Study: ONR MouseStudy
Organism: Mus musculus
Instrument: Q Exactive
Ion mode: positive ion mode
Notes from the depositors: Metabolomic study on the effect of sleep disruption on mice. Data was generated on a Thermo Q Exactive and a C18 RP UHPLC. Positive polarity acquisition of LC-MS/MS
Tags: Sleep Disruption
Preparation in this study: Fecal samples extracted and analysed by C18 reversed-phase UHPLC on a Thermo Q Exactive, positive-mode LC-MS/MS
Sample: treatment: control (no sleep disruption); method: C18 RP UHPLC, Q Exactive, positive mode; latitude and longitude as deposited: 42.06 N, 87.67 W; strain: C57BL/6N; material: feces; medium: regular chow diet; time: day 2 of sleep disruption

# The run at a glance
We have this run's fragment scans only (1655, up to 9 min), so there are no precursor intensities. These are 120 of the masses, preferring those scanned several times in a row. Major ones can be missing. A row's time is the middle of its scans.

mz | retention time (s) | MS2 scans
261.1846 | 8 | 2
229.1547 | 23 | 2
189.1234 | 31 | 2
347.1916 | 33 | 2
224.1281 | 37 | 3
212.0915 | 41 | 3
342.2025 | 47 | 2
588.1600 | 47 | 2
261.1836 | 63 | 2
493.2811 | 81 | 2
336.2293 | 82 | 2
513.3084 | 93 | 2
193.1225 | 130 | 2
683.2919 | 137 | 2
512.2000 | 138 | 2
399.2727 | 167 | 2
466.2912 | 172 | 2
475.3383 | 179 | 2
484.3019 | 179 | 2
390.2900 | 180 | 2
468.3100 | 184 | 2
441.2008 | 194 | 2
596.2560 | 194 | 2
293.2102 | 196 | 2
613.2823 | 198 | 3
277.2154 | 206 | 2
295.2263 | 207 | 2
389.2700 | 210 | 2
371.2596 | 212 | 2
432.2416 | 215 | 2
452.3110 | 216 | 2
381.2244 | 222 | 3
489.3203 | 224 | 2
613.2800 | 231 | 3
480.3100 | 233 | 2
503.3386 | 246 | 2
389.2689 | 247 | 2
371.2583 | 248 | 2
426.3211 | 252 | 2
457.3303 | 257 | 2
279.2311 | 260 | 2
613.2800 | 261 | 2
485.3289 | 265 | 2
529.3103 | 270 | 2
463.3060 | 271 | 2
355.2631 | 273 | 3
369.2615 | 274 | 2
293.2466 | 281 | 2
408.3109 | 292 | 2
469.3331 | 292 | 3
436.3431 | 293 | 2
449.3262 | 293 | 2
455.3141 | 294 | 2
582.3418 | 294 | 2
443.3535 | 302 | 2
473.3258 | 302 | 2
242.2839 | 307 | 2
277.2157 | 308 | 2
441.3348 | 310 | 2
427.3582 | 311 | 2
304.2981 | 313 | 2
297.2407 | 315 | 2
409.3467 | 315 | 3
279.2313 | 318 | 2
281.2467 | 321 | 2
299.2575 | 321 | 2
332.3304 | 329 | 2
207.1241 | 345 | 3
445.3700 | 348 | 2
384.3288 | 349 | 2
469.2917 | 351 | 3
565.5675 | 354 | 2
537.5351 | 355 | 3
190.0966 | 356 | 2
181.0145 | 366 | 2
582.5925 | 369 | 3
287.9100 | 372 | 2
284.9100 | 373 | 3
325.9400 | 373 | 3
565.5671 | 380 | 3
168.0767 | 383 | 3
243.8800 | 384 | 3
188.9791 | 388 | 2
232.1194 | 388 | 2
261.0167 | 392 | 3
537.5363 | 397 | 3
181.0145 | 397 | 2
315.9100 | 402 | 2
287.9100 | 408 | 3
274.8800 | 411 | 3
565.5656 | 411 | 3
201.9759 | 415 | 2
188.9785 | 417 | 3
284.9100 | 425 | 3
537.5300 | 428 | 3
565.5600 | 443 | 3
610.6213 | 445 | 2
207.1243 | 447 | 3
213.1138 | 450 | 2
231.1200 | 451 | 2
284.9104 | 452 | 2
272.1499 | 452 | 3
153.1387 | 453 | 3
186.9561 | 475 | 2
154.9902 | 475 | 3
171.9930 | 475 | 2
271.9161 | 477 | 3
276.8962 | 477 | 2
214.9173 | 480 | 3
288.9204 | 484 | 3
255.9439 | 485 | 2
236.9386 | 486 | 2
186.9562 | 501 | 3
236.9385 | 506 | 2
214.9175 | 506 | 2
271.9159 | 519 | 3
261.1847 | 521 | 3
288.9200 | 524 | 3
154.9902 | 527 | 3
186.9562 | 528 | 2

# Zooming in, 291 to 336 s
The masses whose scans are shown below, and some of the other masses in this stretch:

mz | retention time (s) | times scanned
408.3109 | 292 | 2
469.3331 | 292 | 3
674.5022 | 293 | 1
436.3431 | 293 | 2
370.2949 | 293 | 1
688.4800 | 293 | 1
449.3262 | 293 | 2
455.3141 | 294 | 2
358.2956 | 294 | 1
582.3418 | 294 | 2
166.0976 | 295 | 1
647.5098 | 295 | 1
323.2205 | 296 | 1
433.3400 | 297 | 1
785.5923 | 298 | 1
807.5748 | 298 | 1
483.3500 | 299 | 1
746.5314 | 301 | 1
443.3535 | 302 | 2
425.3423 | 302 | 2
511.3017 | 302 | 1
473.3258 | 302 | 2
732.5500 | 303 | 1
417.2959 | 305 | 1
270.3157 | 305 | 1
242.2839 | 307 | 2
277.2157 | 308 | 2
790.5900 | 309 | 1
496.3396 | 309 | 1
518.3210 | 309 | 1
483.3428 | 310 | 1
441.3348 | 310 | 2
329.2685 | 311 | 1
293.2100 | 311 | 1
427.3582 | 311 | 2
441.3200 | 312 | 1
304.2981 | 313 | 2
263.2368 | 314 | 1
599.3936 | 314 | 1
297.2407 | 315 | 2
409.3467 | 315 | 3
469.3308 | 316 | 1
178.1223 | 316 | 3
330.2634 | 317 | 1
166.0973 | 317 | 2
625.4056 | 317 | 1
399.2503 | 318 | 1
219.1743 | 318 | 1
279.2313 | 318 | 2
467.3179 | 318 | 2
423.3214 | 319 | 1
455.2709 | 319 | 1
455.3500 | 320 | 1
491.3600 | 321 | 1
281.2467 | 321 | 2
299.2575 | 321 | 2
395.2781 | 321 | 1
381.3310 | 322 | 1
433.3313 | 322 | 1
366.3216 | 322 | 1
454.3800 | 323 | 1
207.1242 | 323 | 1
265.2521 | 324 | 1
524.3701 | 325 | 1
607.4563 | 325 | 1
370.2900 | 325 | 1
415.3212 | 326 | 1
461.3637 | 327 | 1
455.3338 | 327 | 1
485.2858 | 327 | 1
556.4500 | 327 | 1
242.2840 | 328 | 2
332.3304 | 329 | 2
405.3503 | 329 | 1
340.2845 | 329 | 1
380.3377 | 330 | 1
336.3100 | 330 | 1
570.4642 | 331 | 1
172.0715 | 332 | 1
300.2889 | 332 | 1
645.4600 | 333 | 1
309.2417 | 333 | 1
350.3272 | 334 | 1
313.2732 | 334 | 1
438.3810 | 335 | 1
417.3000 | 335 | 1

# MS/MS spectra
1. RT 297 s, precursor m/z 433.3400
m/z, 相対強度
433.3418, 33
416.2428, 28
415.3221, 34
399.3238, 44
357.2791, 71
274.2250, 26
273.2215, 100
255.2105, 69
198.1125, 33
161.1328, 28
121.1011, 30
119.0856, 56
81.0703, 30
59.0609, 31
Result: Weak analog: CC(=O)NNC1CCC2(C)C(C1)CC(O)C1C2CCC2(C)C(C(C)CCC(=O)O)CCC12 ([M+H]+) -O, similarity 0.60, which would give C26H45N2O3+. Tentative formulas, best first: C26H45N2O3+, score 0.11. Low-mass fragments fit 161.1328 C12H17+, 121.1011 C9H13+, 119.0856 C9H11+, 81.0703 C6H9+, 59.0609 C2H7N2+.

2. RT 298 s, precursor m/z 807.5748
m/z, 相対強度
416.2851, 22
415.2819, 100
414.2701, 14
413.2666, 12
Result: The ion is C48H80NaO8+. Estimated probability 1.00. Class: Steroids and steroid derivatives.

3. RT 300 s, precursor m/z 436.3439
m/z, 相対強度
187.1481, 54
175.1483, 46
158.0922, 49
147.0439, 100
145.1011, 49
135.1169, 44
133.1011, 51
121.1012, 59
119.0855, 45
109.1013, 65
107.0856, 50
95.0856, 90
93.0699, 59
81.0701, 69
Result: The ion is C26H46NO4+. Estimated probability 0.99.
Peaks: 81.0701 C6H9+; 93.0699 C7H9+; 95.0856 C7H11+; 107.0856 C8H11+; 109.1013 C8H13+; 119.0855 C9H11+; 121.1012 C9H13+; 133.1011 C10H13+; 135.1169 C10H15+; 145.1011 C11H13+; 147.0439 C9H7O2+; 175.1483 C13H19+; 187.1481 C14H19+

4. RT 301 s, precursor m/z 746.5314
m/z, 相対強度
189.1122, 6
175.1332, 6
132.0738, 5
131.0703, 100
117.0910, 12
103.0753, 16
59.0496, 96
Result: Likely formula C36H72O14 ([M+NH4]+, ion C36H76NO14+). Estimated probability 0.94. Class: Organooxygen compounds.
Candidates for C36H72O14 [M+NH4]+, with the chance of each: CC(O)COC(C)COC(C)COC(C)COC(C)COC(C)COC(C)COC(C)COC(C)COC(C)COC(C)COCCC(=O)O 0.16; none of these 0.84
Peaks: 59.0496 C3H7O+; 103.0753 C5H11O2+; 117.0910 C6H13O2+; 131.0703 C6H11O3+; 175.1332 C9H19O3+; 189.1122 C9H17O4+

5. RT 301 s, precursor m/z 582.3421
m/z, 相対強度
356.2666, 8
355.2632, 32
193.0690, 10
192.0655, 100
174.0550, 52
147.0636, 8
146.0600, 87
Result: Likely formula C34H47NO7 ([M+H]+, ion C34H48NO7+). Estimated probability 0.96. Class: Steroids and steroid derivatives.
Candidates for C34H47NO7 [M+H]+, with the chance of each: CC(CCC(=O)O)C1CCC2C3C(O)CC4CC(OC(=O)CC5C(=O)Nc6ccccc65)CCC4(C)C3CC(O)C12C (in silico) 0.17; none of these 0.83
Peaks: 146.0600 C9H8NO+; 174.0550 C10H8NO2+; 192.0655 C10H10NO3+; 355.2632 C24H35O2+

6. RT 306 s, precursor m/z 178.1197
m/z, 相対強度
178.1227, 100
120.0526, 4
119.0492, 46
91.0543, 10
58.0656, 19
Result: Likely formula C11H15NO ([M+H]+, ion C11H16NO+). Estimated probability 0.80.
Peaks: 58.0656 C3H8N+; 91.0543 C7H7+; 119.0492 C8H7O+; 178.1227 precursor

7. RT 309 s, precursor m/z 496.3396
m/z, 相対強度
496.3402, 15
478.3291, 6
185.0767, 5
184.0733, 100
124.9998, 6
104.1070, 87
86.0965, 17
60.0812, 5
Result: LPC 16:0, C24H50NO7P, [M+H]+; lysophosphatidylcholine by its class-specific fragments.
Peaks: 60.0812 C3H10N+; 86.0965 C5H12N+; 104.1070 C5H14NO+; 124.9998 C2H6O4P+; 184.0733 C5H15NO4P+; 478.3291 C24H49NO6P+; 496.3402 precursor

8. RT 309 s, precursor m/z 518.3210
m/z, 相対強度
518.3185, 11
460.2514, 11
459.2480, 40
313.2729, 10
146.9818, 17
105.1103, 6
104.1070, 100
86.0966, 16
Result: Comes out with scan 7, and the two masses fit one molecule, C24H50NO7P, as [M+H]+ there and [M+Na]+ here. LPC 16:0, C24H50NO7P, [M+Na]+ (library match). Compound class: lysophosphatidylcholine.
Peaks: 86.0966 C5H12N+; 104.1070 C5H14NO+; 146.9818 C2H5NaO4P+; 313.2729 C19H37O3+; 459.2480 C21H41NaO7P+; 518.3185 precursor

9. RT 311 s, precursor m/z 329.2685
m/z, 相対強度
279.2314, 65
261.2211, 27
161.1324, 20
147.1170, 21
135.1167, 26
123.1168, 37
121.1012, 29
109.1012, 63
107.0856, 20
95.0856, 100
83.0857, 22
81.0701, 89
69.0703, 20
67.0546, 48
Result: Likely formula C19H36O4 ([M+H]+, ion C19H37O4+). Estimated probability 0.85.
Peaks: 67.0546 C5H7+; 69.0703 C5H9+; 81.0701 C6H9+; 83.0857 C6H11+; 95.0856 C7H11+; 107.0856 C8H11+; 109.1012 C8H13+; 121.1012 C9H13+; 123.1168 C9H15+; 135.1167 C10H15+; 147.1170 C11H15+; 161.1324 C12H17+; 261.2211 C18H29O+; 279.2314 C18H31O2+

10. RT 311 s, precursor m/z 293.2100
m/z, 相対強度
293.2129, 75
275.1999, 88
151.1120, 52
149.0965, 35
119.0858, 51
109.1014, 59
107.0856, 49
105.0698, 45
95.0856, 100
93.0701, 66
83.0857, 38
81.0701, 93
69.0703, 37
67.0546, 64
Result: The ion is C18H29O3+. Estimated probability 1.00. Class: Fatty Acyls.
Peaks: 67.0546 C5H7+; 69.0703 C5H9+; 81.0701 C6H9+; 83.0857 C6H11+; 93.0701 C7H9+; 95.0856 C7H11+; 105.0698 C8H9+; 107.0856 C8H11+; 109.1014 C8H13+; 119.0858 C9H11+; 149.0965 C10H13O+; 151.1120 C10H15O+; 275.1999 C18H27O2+; 293.2129 precursor

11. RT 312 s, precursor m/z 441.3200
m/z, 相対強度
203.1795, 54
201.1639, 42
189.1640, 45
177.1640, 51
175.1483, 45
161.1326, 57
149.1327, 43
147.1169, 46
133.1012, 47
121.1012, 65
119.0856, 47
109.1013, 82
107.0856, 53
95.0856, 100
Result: Best ion formula, uncertain: C25H45O6+. This spectrum alone may not be enough to confirm it. Estimated probability 0.54.
Peaks: 95.0856 C7H11+; 107.0856 C8H11+; 109.1013 C8H13+; 119.0856 C9H11+; 121.1012 C9H13+; 133.1012 C10H13+; 147.1169 C11H15+; 149.1327 C11H17+; 161.1326 C12H17+; 175.1483 C13H19+; 177.1640 C13H21+; 189.1640 C14H21+; 201.1639 C15H21+; 203.1795 C15H23+

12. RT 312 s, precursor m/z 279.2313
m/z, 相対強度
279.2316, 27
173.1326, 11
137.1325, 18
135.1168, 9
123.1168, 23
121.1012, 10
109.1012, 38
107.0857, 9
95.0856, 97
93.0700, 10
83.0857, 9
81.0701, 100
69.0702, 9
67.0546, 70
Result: The ion is C18H31O2+. Estimated probability 1.00. Class: Fatty Acyls.
Peaks: 67.0546 C5H7+; 69.0702 C5H9+; 81.0701 C6H9+; 83.0857 C6H11+; 93.0700 C7H9+; 95.0856 C7H11+; 107.0857 C8H11+; 109.1012 C8H13+; 121.1012 C9H13+; 123.1168 C9H15+; 135.1168 C10H15+; 137.1325 C10H17+; 279.2316 precursor

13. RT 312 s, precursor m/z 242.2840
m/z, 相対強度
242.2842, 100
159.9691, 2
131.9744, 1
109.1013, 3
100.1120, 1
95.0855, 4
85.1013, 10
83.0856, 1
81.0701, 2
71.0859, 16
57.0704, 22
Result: The ion is C16H36N+. Estimated probability 1.00. Class: Organonitrogen compounds.
Peaks: 57.0704 C4H9+; 71.0859 C5H11+; 83.0856 C6H11+; 85.1013 C6H13+; 100.1120 C6H14N+; 242.2842 precursor

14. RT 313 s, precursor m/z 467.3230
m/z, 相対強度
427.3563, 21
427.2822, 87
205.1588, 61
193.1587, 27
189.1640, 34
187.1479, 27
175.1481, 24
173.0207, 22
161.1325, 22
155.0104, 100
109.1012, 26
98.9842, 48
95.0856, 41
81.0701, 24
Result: Low-mass fragments fit 161.1325 C12H17+, 109.1012 C8H13+, 95.0856 C7H11+, 81.0701 C6H9+.

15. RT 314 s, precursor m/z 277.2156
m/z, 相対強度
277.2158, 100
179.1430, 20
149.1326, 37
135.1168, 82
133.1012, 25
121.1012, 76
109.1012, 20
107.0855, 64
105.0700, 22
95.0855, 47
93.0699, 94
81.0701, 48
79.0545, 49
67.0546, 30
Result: The ion is C18H29O2+. Estimated probability 1.00. Class: Fatty Acyls.
Peaks: 67.0546 C5H7+; 79.0545 C6H7+; 81.0701 C6H9+; 93.0699 C7H9+; 95.0855 C7H11+; 105.0700 C8H9+; 107.0855 C8H11+; 109.1012 C8H13+; 121.1012 C9H13+; 133.1012 C10H13+; 135.1168 C10H15+; 149.1326 C11H17+; 179.1430 C12H19O+; 277.2158 precursor

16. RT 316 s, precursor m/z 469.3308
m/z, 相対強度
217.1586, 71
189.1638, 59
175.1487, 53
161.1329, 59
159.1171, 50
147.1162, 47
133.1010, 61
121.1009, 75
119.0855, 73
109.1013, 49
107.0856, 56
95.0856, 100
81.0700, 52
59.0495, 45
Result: The ion is C30H45O4+. Estimated probability 1.00. Class: Prenol lipids.
Peaks: 59.0495 C3H7O+; 81.0700 C6H9+; 95.0856 C7H11+; 107.0856 C8H11+; 109.1013 C8H13+; 119.0855 C9H11+; 121.1009 C9H13+; 133.1010 C10H13+; 147.1162 C11H15+; 159.1171 C12H15+; 161.1329 C12H17+; 175.1487 C13H19+; 189.1638 C14H21+; 217.1586 C15H21O+

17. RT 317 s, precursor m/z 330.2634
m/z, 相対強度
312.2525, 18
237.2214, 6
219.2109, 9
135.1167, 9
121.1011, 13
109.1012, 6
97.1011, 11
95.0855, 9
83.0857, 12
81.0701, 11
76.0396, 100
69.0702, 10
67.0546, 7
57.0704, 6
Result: Level 2: 3-hydroxyhexadecanoyl glycine | C18H35NO4 | [M+H]+ | CCCCCCCCCCCCCC(O)CC(=O)NCC(=O)O Branching and double-bond position are not determined by this spectrum. Class: Organic acids and derivatives / Carboxylic acids and derivatives.
Peaks: 57.0704 C4H9+; 67.0546 C5H7+; 69.0702 C5H9+; 76.0396 C2H6NO2+; 81.0701 C6H9+; 83.0857 C6H11+; 95.0855 C7H11+; 97.1011 C7H13+; 109.1012 C8H13+; 121.1011 C9H13+; 135.1167 C10H15+; 219.2109 C16H27+; 237.2214 C16H29O+; 312.2525 C18H34NO3+

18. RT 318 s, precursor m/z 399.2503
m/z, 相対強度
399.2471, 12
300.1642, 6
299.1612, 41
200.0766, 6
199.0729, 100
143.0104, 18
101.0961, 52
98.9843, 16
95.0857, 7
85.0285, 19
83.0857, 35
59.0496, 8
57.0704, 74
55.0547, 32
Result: [M+H]+ of C18H39O7P: Tri(butoxyethyl)phosphate, CCCCOCCOP(=O)(OCCOCCCC)OCCOCCCC. Estimated probability 0.95. Class: Organic phosphoric acids and derivatives.
Candidates for C18H39O7P [M+H]+, with the chance of each: Tri(butoxyethyl)phosphate, CCCCOCCOP(=O)(OCCOCCCC)OCCOCCCC 0.95; none of these 0.05
Peaks: 55.0547 C4H7+; 57.0704 C4H9+; 59.0496 C3H7O+; 83.0857 C6H11+; 85.0285 C4H5O2+; 95.0857 C7H11+; 98.9843 H4O4P+; 101.0961 C6H13O+; 143.0104 C2H8O5P+; 199.0729 C6H16O5P+; 299.1612 C12H28O6P+; 399.2471 precursor

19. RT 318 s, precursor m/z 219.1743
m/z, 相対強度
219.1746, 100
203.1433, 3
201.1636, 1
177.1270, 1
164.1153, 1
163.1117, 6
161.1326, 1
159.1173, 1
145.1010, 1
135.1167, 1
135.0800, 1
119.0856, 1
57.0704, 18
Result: The ion is C15H23O+. Estimated probability 1.00.
Peaks: 57.0704 C4H9+; 119.0856 C9H11+; 135.0800 C9H11O+; 135.1167 C10H15+; 145.1010 C11H13+; 159.1173 C12H15+; 161.1326 C12H17+; 163.1117 C11H15O+; 177.1270 C12H17O+; 201.1636 C15H21+; 203.1433 C14H19O+; 219.1746 precursor

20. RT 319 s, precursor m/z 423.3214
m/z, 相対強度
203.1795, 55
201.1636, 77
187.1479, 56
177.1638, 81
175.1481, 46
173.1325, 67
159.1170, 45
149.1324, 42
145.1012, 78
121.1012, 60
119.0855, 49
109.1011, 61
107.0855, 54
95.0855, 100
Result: Best ion formula, uncertain: C24H43N2O4+. This spectrum alone may not be enough to confirm it. Estimated probability 0.59.
Peaks: 95.0855 C7H11+; 107.0855 C8H11+; 109.1011 C8H13+; 119.0855 C9H11+; 121.1012 C9H13+; 145.1012 C11H13+; 149.1324 C11H17+; 159.1170 C12H15+; 173.1325 C13H17+; 175.1481 C13H19+; 177.1638 C13H21+; 187.1479 C14H19+; 201.1636 C15H21+; 203.1795 C15H23+

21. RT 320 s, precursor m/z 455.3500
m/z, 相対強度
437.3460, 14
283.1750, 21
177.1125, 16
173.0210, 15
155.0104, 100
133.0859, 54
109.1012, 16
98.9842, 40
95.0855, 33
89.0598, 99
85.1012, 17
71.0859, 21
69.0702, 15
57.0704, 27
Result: The ion is C30H47O3+. Estimated probability 0.98. Class: Prenol lipids.
Peaks: 57.0704 C4H9+; 69.0702 C5H9+; 71.0859 C5H11+; 85.1012 C6H13+; 95.0855 C7H11+; 109.1012 C8H13+

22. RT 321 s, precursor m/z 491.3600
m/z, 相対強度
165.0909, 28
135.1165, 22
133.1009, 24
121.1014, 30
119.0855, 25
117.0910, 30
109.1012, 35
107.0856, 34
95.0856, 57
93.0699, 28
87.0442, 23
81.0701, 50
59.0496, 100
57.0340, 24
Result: Tentative formulas, best first: C26H51O8+, score 0.25. Low-mass fragments fit 135.1165 C10H15+, 133.1009 C10H13+, 121.1014 C9H13+, 119.0855 C9H11+, 109.1012 C8H13+, 107.0856 C8H11+, 95.0856 C7H11+, 93.0699 C7H9+, 87.0442 C4H7O2+, 81.0701 C6H9+, 59.0496 C3H7O+, 57.0340 C3H5O+.

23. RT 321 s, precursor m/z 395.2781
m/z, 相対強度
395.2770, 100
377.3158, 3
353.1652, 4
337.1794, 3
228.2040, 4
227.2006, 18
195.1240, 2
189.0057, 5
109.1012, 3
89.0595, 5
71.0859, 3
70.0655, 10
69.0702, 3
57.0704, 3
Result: Low-mass fragments fit 109.1012 C8H13+, 89.0595 C4H9O2+, 71.0859 C5H11+, 70.0655 C4H8N+, 69.0702 C5H9+, 57.0704 C4H9+. Possible markers: 89.0595 (polyethylene glycol unit), 70.0655 (proline immonium).

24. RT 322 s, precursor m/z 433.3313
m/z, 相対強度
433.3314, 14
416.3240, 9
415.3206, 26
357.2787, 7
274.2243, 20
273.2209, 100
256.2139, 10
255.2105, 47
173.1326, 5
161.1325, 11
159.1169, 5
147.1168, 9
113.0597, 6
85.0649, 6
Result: [M+H]+ of C27H44O4; a weak lead is Barbourgenin, CC1C2C(CC3C4CCC5CC(O)CCC5(C)C4CCC32C)OC12CCC(CO)CO2 or something close to it. Estimated probability 0.50.
Peaks: 85.0649 C5H9O+; 113.0597 C6H9O2+; 147.1168 C11H15+; 159.1169 C12H15+; 161.1325 C12H17+; 173.1326 C13H17+; 255.2105 C19H27+; 273.2209 C19H29O+; 357.2787 C24H37O2+; 415.3206 C27H43O3+; 433.3314 precursor

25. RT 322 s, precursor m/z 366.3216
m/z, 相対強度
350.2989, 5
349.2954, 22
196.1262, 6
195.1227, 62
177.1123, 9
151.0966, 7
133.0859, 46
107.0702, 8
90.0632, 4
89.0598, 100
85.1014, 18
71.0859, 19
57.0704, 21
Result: Likely formula C19H40O5 ([M+NH4]+, ion C19H44NO5+). Estimated probability 0.98. Class: Organooxygen compounds.
Candidates for C19H40O5 [M+NH4]+, with the chance of each: 2-[2-[2-(2-undecoxyethoxy)ethoxy]ethoxy]ethanol, CCCCCCCCCCCOCCOCCOCCOCCO 0.49; none of these 0.51
Peaks: 57.0704 C4H9+; 71.0859 C5H11+; 85.1014 C6H13+; 107.0702 C4H11O3+; 151.0966 C6H15O4+; 195.1227 C8H19O5+; 349.2954 C19H41O5+

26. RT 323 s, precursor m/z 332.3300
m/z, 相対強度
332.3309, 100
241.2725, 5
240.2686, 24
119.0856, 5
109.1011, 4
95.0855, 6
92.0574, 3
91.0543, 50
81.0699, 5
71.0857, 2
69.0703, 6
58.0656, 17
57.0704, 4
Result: [M]+ of C23H42N: Benzyl-dimethyl-tetradecylammonium, CCCCCCCCCCCCCC[N+](C)(C)Cc1ccccc1, or an isomer much like it. Estimated probability 0.95. Class: Benzene and substituted derivatives.
Peaks: 57.0704 C4H9+; 58.0656 C3H8N+; 69.0703 C5H9+; 71.0857 C5H11+; 81.0699 C6H9+; 91.0543 C7H7+; 95.0855 C7H11+; 109.1011 C8H13+; 119.0856 C9H11+; 240.2686 C16H34N+; 332.3309 precursor

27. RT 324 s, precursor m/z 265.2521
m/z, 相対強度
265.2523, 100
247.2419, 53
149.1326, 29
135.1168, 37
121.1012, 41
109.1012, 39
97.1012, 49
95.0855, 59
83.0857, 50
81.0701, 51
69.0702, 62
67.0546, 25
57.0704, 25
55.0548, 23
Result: The ion is C18H33O+. Estimated probability 1.00. Class: Fatty Acyls.
Peaks: 55.0548 C4H7+; 57.0704 C4H9+; 67.0546 C5H7+; 69.0702 C5H9+; 81.0701 C6H9+; 83.0857 C6H11+; 95.0855 C7H11+; 97.1012 C7H13+; 109.1012 C8H13+; 121.1012 C9H13+; 135.1168 C10H15+; 149.1326 C11H17+; 247.2419 C18H31+; 265.2523 precursor

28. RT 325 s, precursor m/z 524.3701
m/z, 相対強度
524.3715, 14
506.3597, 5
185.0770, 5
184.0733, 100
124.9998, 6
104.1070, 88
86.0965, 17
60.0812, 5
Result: [M+H]+ of LPC 18:0, C26H54NO7P (rule-based lipid annotation).
Peaks: 60.0812 C3H10N+; 86.0965 C5H12N+; 104.1070 C5H14NO+; 124.9998 C2H6O4P+; 184.0733 C5H15NO4P+; 506.3597 C26H53NO6P+; 524.3715 precursor

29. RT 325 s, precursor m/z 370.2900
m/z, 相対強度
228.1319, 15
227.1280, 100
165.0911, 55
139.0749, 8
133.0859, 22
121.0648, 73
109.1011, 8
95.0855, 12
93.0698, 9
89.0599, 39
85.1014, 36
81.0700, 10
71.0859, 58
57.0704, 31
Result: Low-mass fragments fit 109.1011 C8H13+, 95.0855 C7H11+, 93.0698 C7H9+, 89.0599 C4H9O2+, 85.1014 C6H13+, 81.0700 C6H9+, 71.0859 C5H11+, 57.0704 C4H9+. Possible markers: 89.0599 (polyethylene glycol unit).

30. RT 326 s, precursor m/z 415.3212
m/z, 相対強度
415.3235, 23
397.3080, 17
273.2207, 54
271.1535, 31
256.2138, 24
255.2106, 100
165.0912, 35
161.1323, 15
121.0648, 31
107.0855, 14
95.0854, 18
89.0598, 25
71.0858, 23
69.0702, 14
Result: Appears at about the same time as scan 24, and the two masses fit one molecule, C27H44O4, as [M+H]+ there and [M+H-H2O]+ here. So this ion is probably C27H43O3+.
Peaks: 69.0702 C5H9+; 71.0858 C5H11+; 95.0854 C7H11+; 107.0855 C8H11+; 121.0648 C8H9O+; 161.1323 C12H17+; 165.0912 C10H13O2+; 255.2106 C19H27+; 273.2207 C19H29O+; 397.3080 C27H41O2+; 415.3235 precursor

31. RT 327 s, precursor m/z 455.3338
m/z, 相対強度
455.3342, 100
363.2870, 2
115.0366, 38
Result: Likely formula C24H48O6 ([M+Na]+, ion C24H48NaO6+). Estimated probability 0.99.
Peaks: 115.0366 C3H8NaO3+; 455.3342 precursor

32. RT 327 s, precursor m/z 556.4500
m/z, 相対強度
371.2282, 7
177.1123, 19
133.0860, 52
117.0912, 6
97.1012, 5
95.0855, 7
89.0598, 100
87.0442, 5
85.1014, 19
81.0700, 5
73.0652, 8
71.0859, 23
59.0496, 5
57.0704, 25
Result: Low-mass fragments fit 95.0855 C7H11+, 89.0598 C4H9O2+, 87.0442 C4H7O2+, 85.1014 C6H13+, 73.0652 C4H9O+, 71.0859 C5H11+, 57.0704 C4H9+. Possible markers: 89.0598 (polyethylene glycol unit).

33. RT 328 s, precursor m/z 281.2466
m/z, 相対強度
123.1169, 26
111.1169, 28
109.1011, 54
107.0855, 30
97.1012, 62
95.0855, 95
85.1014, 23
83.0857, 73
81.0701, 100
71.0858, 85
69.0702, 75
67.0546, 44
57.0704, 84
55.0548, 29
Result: The ion is C18H33O2+. Estimated probability 1.00. Class: Fatty Acyls.
Peaks: 55.0548 C4H7+; 57.0704 C4H9+; 67.0546 C5H7+; 69.0702 C5H9+; 71.0858 C5H11+; 81.0701 C6H9+; 83.0857 C6H11+; 85.1014 C6H13+; 95.0855 C7H11+; 97.1012 C7H13+; 107.0855 C8H11+; 109.1011 C8H13+; 111.1169 C8H15+; 123.1169 C9H15+

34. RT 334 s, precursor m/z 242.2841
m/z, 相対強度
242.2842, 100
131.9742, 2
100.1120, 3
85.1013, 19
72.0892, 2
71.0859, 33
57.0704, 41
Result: The ion is C16H36N+. Estimated probability 1.00. Class: Organonitrogen compounds.
Peaks: 57.0704 C4H9+; 71.0859 C5H11+; 85.1013 C6H13+; 100.1120 C6H14N+; 242.2842 precursor

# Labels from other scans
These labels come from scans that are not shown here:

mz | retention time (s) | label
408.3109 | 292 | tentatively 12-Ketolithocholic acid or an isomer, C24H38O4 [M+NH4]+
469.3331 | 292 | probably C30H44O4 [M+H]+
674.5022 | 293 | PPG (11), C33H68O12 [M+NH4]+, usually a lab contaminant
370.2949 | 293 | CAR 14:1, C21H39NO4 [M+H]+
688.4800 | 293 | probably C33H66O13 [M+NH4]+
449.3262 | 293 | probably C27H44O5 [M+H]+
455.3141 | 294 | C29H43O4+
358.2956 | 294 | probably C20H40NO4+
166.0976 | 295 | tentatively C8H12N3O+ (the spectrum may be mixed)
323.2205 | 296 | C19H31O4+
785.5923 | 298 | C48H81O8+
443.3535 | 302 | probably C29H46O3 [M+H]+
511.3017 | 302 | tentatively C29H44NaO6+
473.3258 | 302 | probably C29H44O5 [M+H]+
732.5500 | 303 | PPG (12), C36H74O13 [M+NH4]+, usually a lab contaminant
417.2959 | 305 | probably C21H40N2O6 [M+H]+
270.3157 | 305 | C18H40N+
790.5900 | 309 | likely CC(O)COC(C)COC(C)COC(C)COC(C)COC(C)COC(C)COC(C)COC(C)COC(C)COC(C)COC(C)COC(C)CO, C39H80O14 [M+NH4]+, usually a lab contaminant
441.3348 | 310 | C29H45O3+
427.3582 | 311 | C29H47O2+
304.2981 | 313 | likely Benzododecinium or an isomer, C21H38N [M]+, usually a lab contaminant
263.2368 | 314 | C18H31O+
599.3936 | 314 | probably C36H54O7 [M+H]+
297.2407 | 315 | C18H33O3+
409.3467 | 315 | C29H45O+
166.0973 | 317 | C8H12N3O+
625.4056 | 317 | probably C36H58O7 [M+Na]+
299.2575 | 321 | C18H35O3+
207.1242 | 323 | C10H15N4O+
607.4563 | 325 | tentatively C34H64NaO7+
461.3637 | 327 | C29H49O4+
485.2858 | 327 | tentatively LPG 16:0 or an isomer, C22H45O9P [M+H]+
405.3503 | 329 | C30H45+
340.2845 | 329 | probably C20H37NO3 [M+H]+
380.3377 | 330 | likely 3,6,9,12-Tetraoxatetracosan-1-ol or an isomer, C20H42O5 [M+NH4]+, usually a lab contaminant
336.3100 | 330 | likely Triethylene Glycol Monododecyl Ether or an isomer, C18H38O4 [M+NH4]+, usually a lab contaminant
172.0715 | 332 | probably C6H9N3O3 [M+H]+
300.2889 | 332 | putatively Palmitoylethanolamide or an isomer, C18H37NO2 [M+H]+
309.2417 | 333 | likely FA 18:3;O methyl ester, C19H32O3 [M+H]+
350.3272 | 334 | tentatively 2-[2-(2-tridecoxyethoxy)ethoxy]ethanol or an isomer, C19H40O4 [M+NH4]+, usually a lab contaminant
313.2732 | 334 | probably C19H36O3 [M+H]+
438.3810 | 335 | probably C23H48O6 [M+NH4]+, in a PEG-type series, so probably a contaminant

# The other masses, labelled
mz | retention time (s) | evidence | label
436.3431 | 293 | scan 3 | C26H46NO4+
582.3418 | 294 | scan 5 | probably C34H47NO7 [M+H]+
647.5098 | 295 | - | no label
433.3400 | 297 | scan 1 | no label
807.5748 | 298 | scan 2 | C48H80NaO8+
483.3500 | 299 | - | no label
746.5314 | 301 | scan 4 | probably C36H72O14 [M+NH4]+
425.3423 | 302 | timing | probably [M+H-H2O]+ of the molecule that gives 443.3535 (C29H46O3)
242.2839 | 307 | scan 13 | C16H36N+
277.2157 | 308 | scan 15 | C18H29O2+
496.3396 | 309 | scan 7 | LPC 16:0, C24H50NO7P [M+H]+
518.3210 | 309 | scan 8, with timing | probably [M+Na]+ of the molecule that gives 496.3396 (LPC 16:0)
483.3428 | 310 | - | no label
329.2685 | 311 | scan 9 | probably C19H36O4 [M+H]+
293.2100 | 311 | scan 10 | C18H29O3+
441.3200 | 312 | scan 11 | tentatively C25H45O6+
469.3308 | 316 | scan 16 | C30H45O4+
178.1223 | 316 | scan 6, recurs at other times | probably C11H15NO [M+H]+ (perhaps background, or a peak's tail)
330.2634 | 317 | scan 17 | putatively 3-hydroxyhexadecanoyl glycine or an isomer, C18H35NO4 [M+H]+
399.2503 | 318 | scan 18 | Tri(butoxyethyl)phosphate, C18H39O7P [M+H]+, usually a lab contaminant
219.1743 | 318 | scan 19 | C15H23O+
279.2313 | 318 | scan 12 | C18H31O2+
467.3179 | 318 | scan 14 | no label
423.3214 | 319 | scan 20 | tentatively C24H43N2O4+
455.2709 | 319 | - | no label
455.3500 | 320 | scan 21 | C30H47O3+
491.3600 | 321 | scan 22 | no label
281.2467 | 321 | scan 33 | C18H33O2+
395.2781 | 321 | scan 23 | no label
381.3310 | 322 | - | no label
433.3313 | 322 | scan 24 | tentatively Barbourgenin or an isomer, C27H44O4 [M+H]+
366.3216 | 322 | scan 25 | probably C19H40O5 [M+NH4]+
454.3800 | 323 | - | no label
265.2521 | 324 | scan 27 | C18H33O+
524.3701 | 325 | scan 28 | LPC 18:0, C26H54NO7P [M+H]+
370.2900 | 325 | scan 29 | no label
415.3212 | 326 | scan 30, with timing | probably [M+H-H2O]+ of the molecule that gives 433.3313 (tentatively Barbourgenin or an isomer)
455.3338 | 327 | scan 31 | probably C24H48O6 [M+Na]+
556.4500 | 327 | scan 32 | no label
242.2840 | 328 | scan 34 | C16H36N+
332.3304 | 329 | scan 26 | Benzyl-dimethyl-tetradecylammonium or an isomer, C23H42N [M]+, usually a lab contaminant
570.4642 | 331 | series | probably an ethoxylated polymer, in a series 44.026 Da apart in neutral mass
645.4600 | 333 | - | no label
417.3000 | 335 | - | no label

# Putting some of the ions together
- At 302 s, 2 masses probably come from one molecule, C29H46O3: 443.3535 [M+H]+ and 425.3423 [M+H-H2O]+.
- At 309 s, 2 masses probably come from one molecule, LPC 16:0 (C24H50NO7P): 496.3396 [M+H]+ and 518.3210 [M+Na]+.
- At 322 s, 2 masses probably come from one molecule, tentatively Barbourgenin or an isomer (C27H44O4): 433.3313 [M+H]+ and 415.3212 [M+H-H2O]+.